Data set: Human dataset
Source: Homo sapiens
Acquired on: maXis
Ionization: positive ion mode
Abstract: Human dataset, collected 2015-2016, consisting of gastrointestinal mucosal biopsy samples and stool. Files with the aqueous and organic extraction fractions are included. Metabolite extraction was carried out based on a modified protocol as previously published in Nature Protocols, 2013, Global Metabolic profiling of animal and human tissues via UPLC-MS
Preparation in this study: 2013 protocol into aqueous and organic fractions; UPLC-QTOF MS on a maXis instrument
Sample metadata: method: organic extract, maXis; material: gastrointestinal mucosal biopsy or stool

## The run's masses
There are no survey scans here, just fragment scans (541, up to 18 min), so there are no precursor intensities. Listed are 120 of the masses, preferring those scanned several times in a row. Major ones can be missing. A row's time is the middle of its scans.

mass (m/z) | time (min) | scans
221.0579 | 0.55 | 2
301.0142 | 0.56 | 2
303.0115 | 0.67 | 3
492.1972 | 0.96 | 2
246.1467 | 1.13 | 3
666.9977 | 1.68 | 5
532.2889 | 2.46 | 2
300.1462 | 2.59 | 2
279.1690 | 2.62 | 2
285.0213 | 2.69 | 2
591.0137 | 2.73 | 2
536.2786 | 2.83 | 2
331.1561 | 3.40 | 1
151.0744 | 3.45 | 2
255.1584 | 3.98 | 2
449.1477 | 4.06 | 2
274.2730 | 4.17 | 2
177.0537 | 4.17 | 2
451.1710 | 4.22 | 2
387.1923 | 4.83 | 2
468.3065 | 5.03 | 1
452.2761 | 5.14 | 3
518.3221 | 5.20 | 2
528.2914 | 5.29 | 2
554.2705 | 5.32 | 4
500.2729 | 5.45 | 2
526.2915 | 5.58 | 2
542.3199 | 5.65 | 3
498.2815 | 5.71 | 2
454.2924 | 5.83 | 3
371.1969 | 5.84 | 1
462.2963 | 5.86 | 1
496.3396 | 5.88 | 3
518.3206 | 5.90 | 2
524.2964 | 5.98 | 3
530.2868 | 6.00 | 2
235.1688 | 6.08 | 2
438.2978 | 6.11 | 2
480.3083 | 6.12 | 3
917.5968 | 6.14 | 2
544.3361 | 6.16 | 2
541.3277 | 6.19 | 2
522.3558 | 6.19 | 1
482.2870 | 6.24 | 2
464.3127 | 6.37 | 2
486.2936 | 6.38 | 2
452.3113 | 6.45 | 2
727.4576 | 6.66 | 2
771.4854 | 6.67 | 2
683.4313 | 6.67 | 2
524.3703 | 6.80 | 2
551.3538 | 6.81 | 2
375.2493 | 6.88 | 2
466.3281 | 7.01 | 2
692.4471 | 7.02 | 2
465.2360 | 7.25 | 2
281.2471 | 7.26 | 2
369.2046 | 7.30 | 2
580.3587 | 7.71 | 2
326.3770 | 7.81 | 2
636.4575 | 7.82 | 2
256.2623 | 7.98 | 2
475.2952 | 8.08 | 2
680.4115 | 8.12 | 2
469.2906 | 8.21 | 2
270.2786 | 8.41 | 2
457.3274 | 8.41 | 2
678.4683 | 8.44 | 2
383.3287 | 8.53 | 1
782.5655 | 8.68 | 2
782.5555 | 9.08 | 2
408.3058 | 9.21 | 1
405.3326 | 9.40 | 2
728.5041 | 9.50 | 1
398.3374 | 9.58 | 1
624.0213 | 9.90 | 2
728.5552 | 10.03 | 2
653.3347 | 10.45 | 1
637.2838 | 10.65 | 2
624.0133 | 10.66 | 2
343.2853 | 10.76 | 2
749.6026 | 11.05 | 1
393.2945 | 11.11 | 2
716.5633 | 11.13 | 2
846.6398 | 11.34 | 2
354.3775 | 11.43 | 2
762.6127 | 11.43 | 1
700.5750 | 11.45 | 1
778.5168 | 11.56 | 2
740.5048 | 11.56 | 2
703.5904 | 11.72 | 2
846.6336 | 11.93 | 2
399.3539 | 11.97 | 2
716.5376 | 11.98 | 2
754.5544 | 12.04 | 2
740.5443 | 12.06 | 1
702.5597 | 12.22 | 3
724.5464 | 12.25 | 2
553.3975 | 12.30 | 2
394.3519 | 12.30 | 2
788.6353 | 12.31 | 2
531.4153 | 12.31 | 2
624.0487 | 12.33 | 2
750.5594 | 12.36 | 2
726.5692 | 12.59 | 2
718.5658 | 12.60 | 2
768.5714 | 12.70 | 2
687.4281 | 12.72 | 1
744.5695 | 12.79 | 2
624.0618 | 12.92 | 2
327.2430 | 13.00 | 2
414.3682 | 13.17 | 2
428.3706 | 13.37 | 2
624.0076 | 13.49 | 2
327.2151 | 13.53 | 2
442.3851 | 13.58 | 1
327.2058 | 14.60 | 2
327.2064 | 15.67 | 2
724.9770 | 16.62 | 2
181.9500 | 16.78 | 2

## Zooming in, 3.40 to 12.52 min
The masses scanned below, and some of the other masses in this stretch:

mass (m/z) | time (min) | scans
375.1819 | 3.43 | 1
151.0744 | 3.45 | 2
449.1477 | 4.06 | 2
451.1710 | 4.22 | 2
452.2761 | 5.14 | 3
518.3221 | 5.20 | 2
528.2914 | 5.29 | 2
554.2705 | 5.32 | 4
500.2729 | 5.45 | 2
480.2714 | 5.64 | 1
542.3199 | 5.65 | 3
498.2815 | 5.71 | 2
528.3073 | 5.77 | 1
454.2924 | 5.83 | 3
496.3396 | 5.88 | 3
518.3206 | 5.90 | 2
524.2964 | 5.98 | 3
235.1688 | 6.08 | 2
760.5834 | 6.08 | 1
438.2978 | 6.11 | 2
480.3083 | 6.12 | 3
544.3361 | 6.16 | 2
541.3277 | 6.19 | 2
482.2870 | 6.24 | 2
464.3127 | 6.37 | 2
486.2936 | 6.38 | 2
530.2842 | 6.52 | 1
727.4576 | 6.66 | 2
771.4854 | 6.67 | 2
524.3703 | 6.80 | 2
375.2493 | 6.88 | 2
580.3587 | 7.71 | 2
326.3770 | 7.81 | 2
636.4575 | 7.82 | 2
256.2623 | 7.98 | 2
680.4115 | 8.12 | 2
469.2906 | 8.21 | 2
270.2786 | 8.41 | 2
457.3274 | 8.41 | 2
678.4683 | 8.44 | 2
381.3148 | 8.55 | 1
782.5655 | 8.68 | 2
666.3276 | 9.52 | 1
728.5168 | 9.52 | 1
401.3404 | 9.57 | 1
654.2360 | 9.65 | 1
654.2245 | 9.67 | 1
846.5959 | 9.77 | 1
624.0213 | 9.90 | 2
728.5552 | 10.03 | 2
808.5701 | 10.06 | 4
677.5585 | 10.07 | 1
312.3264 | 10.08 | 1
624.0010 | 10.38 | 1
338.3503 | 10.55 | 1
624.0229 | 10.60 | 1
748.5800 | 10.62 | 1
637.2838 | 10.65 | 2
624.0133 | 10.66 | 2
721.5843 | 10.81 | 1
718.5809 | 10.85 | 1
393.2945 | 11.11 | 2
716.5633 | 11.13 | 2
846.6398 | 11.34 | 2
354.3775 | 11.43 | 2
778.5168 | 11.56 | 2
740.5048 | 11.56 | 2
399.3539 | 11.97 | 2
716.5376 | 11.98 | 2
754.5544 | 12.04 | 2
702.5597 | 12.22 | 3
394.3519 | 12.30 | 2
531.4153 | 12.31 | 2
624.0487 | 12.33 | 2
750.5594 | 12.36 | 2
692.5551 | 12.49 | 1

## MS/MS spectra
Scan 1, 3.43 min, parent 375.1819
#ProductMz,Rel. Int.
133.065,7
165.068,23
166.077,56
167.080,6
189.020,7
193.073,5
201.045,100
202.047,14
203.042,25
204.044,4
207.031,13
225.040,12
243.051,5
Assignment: Tentative: Hydroxyzine (C21H27ClN2O2, [M+H]+), OCCOCCN1CCN(C(c2ccccc2)c2ccc(Cl)cc2)CC1, or a close isomer.
Assigned peaks:
193.073 = C7H14ClN2O2+
165.068 = C13H9+

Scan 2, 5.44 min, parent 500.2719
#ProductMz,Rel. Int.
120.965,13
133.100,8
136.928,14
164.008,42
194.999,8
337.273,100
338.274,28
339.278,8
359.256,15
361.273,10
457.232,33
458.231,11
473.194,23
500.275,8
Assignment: Ion formula C23H44NNaO7P+; adduct and structure open. (p = 1.00). Class: Glycerophospholipids.
Assigned peaks:
500.275 = precursor
457.232 = C21H39NaO7P+ (loss of C2H5N)
337.273 = C21H37O3+
164.008 = C2H8NNaO4P+
133.100 = C10H13+

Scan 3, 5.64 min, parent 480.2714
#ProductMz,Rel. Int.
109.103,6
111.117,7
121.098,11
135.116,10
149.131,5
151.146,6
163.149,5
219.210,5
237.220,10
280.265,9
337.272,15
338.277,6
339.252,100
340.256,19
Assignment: Ion formula C22H43NO8P+; adduct and structure open. (p = 0.97). Class: Glycerophospholipids.
Assigned peaks:
339.252 = C20H35O4+
337.272 = C21H37O3+
237.220 = C16H29O+
219.210 = C16H27+
149.131 = C11H17+
135.116 = C10H15+
111.117 = C8H15+

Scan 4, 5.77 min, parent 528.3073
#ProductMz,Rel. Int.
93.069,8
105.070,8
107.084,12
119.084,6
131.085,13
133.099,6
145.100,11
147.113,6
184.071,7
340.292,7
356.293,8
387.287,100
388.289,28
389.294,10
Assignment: Ion formula C27H47NO7P+; adduct and structure open. (p = 0.96). Class: Glycerophospholipids.
Assigned peaks:
387.287 = C25H39O3+
356.293 = C24H38NO+
145.100 = C11H13+
131.085 = C10H11+
119.084 = C9H11+
107.084 = C8H11+
105.070 = C8H9+
93.069 = C7H9+

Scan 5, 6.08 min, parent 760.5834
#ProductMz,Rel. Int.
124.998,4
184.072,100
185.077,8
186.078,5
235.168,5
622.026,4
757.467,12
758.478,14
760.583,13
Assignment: Ion C42H83NO8P+, likely [M+H]+ of C42H82NO8P; structure open. (p = 1.00). Class: Glycerophospholipids.
Assigned peaks:
760.583 = precursor
235.168 = C15H23O2+

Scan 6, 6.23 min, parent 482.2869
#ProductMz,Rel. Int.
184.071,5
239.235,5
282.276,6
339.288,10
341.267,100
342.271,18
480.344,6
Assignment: Ion formula C22H45NO8P+; adduct and structure open. (p = 0.99). Class: Glycerophospholipids.
Assigned peaks:
341.267 = C20H37O4+
339.288 = C21H39O3+
282.276 = C18H36NO+
239.235 = C16H31O+

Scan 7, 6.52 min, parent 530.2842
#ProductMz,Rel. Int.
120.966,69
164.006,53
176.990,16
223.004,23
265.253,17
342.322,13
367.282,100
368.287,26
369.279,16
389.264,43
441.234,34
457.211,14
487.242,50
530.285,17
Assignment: Ion formula C24H46NNaO8P+; adduct and structure open. (p = 0.97). Class: Glycerophospholipids.
Assigned peaks:
530.285 = precursor
487.242 = C22H41NaO8P+ (loss of C2H5N)
441.234 = C21H39NaO6P+ (loss of C3H7NO2)
389.264 = C22H38NaO4+
265.253 = C18H33O+
176.990 = C3H7NaO5P+
164.006 = C2H8NNaO4P+

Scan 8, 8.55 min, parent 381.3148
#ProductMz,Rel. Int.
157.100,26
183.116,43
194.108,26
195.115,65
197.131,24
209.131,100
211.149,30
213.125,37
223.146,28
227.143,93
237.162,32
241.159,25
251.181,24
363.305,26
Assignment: Best ion formula, uncertain: C27H41O+. (p = 0.53).
Assigned peaks:
363.305 = C27H39+ (loss of H2O)
241.159 = C17H21O+
237.162 = C18H21+
227.143 = C16H19O+
223.146 = C17H19+
213.125 = C15H17O+
211.149 = C16H19+
209.131 = C16H17+
197.131 = C15H17+
195.115 = C15H15+
183.116 = C14H15+
157.100 = C12H13+

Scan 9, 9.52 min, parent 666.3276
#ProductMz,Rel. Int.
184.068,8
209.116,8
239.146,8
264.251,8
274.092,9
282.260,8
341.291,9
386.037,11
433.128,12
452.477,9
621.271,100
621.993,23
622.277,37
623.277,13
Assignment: Best ion formula, uncertain: C38H44N5O6+. (p = 0.52).
Assigned peaks:
621.271 = C36H37N4O6+ (loss of C2H7N)
433.128 = C26H17N4O3+
274.092 = C12H12N5O3+
239.146 = C10H23O6+
209.116 = C12H17O3+

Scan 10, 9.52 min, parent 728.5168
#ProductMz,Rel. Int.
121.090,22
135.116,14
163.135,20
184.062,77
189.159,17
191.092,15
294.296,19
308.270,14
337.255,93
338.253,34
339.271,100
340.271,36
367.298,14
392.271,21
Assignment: By mass alone: 135.116 C10H15+.

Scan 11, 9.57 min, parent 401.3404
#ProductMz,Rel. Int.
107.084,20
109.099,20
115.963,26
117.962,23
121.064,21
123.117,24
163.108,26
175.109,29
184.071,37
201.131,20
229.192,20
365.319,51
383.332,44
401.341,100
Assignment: Mass differences fit 2 H2O to 365.319. By mass alone: 123.117 C9H15+.

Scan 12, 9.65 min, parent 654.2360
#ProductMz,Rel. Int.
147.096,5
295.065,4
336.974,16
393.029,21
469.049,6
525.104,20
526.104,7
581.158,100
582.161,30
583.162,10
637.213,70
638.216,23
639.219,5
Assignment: No confident match or formula.

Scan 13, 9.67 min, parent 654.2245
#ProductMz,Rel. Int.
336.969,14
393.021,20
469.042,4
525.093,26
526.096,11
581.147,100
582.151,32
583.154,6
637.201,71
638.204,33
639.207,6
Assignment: No confident match or formula.

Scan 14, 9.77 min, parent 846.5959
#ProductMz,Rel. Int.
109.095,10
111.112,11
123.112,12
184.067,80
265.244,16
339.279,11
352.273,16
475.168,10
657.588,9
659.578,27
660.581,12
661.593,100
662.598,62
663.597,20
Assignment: Best ion formula, uncertain: C49H85NO8P+.

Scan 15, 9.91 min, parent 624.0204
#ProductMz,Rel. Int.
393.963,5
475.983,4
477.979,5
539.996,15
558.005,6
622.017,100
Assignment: Reads as inorganic or metal-containing ion. A better scan would help confirm this. (p = 0.78)

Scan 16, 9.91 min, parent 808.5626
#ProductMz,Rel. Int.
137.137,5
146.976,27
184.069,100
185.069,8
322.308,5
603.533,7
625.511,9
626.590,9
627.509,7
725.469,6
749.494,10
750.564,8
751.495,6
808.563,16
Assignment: Best ion formula, uncertain: C42H83NO11P+. A better scan would help confirm this.

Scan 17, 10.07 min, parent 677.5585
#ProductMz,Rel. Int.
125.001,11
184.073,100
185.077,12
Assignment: [M+H]+ of SM 32:0;O2, C37H77N2O6P (rule-based lipid annotation).

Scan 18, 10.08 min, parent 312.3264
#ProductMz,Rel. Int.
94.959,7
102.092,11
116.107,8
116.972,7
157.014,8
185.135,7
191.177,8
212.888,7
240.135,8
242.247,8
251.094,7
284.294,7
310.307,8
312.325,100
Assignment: Best ion formula, uncertain: C20H42NO+. A better scan would help confirm this.

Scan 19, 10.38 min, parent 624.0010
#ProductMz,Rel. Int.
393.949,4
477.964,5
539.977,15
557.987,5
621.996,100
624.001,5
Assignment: Reads as inorganic or metal-containing ion. (p = 0.80)

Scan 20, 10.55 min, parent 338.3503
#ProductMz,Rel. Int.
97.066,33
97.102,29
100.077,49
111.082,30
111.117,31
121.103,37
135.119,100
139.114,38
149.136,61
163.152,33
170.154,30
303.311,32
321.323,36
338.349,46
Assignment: Mass differences fit NH3 to 321.323, H2O + NH3 to 303.311. By mass alone: 111.117 C8H15+, 97.102 C7H13+.

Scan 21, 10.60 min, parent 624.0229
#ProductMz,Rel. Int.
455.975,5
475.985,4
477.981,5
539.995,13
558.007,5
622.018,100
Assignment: Reads as inorganic or metal-containing ion. A better scan would help confirm this. (p = 0.78)

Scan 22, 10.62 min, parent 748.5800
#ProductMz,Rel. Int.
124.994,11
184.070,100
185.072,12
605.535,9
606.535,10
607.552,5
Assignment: Ion formula C41H83NO8P+; adduct and structure open.

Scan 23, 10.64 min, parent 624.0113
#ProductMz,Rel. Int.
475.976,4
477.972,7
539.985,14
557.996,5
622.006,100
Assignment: Reads as inorganic or metal-containing ion. (p = 0.80)

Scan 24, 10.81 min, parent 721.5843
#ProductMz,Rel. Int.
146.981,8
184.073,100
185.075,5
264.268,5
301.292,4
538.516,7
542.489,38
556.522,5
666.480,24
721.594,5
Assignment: Tentatively the lipid PC O-31:1 (C39H78NO7P, [M+NH4]+). A better scan would help confirm this. (p = 0.64).
Assigned peaks:
542.489 = C36H64NO2+
538.516 = C34H68NO3+
264.268 = C18H34N+

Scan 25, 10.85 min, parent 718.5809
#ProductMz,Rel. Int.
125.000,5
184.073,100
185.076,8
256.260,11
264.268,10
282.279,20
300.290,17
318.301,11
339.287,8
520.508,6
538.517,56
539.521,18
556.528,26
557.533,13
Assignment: Level 4: C40H79NO9 | [M+H]+.
Assigned peaks:
556.528 = C34H70NO4+
538.517 = C34H68NO3+
520.508 = C34H66NO2+
339.287 = C21H39O3+
318.301 = C18H40NO3+
300.290 = C18H38NO2+
282.279 = C18H36NO+
264.268 = C18H34N+

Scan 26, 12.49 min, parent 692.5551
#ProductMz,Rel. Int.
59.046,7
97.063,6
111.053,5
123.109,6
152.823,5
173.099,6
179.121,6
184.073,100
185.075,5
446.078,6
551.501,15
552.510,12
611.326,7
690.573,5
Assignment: [M+H]+ of PC O-30:0, C38H78NO7P (rule-based lipid annotation).
Assigned peaks:
551.501 = C35H67O4+
97.063 = C6H9O+

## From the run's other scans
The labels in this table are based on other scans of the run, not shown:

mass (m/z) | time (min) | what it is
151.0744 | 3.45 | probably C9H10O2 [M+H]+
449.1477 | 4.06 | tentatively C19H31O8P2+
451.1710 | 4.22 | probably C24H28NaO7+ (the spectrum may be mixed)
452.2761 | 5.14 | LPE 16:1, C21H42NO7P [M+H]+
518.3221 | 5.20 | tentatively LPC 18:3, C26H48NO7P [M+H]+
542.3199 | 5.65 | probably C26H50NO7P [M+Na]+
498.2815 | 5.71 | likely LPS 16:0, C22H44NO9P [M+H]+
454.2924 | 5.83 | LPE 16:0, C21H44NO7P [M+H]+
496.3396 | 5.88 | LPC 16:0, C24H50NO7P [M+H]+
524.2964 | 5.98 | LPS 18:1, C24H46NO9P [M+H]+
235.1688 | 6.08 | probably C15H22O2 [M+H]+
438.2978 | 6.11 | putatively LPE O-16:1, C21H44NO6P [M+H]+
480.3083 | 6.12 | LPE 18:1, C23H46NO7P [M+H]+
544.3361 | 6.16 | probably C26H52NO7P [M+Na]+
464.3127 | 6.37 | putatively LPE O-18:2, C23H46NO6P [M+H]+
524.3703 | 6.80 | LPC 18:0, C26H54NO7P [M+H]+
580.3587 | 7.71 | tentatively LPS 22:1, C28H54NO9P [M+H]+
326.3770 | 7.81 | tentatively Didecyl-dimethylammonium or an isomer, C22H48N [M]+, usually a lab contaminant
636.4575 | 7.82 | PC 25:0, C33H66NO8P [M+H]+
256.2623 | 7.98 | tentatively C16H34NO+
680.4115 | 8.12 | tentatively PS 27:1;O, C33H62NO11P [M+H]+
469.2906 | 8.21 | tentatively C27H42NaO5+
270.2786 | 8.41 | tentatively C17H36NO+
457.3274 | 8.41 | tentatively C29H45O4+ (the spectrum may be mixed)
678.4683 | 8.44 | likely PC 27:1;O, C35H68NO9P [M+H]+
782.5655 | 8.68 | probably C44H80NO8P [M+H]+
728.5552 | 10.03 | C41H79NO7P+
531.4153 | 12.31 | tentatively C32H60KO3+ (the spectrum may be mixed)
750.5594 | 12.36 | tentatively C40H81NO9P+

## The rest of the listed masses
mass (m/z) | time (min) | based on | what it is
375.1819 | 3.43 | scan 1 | tentatively Hydroxyzine or an isomer, C21H27ClN2O2 [M+H]+
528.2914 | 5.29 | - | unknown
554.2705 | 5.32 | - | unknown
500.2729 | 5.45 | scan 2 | C23H44NNaO7P+
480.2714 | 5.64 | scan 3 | C22H43NO8P+
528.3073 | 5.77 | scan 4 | C27H47NO7P+
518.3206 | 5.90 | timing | probably [M+Na]+ of the molecule that gives 496.3396 (LPC 16:0)
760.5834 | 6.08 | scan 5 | probably C42H82NO8P [M+H]+
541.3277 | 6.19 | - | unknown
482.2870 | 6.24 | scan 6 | C22H45NO8P+
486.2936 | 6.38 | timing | probably [M+Na]+ of the molecule that gives 464.3127 (putatively LPE O-18:2)
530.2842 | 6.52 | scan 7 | C24H46NNaO8P+
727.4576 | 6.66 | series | probably an ethoxylated polymer, one of a series with steps of C2H4O
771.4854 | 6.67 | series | probably an ethoxylated polymer, one of a series with steps of C2H4O
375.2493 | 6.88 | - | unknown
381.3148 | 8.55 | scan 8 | tentatively C27H41O+
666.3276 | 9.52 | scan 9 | tentatively C38H44N5O6+
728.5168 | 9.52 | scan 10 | unknown
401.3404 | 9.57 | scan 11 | unknown
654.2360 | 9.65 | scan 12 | unknown
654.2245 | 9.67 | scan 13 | unknown
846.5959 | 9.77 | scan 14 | tentatively C49H85NO8P+
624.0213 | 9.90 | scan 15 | probably an inorganic or metal-containing ion
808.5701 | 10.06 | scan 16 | tentatively C42H83NO11P+
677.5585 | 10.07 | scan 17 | SM 32:0;O2, C37H77N2O6P [M+H]+
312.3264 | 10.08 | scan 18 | tentatively C20H42NO+
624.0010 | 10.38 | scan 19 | probably an inorganic or metal-containing ion
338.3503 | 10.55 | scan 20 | unknown
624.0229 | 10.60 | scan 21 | probably an inorganic or metal-containing ion
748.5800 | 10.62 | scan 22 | probably C41H83NO8P+
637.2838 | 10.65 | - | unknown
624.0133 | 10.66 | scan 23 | probably an inorganic or metal-containing ion
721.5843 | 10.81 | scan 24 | tentatively PC O-31:1, C39H78NO7P [M+NH4]+
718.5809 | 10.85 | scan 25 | probably C40H79NO9 [M+H]+
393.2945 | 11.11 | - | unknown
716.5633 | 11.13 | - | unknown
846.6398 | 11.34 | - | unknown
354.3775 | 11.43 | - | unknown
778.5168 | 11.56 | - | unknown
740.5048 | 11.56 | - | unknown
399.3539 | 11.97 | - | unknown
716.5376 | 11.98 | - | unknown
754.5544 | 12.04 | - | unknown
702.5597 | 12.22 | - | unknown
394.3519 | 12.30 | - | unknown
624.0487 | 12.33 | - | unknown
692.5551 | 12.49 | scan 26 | PC O-30:0, C38H78NO7P [M+H]+

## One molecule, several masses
- At 5.88 min, 2 masses probably come from one molecule, LPC 16:0 (C24H50NO7P): 496.3396 [M+H]+ and 518.3206 [M+Na]+.
- At 6.37 min, 2 masses probably come from one molecule, putatively LPE O-18:2 (C23H46NO6P): 464.3127 [M+H]+ and 486.2936 [M+Na]+.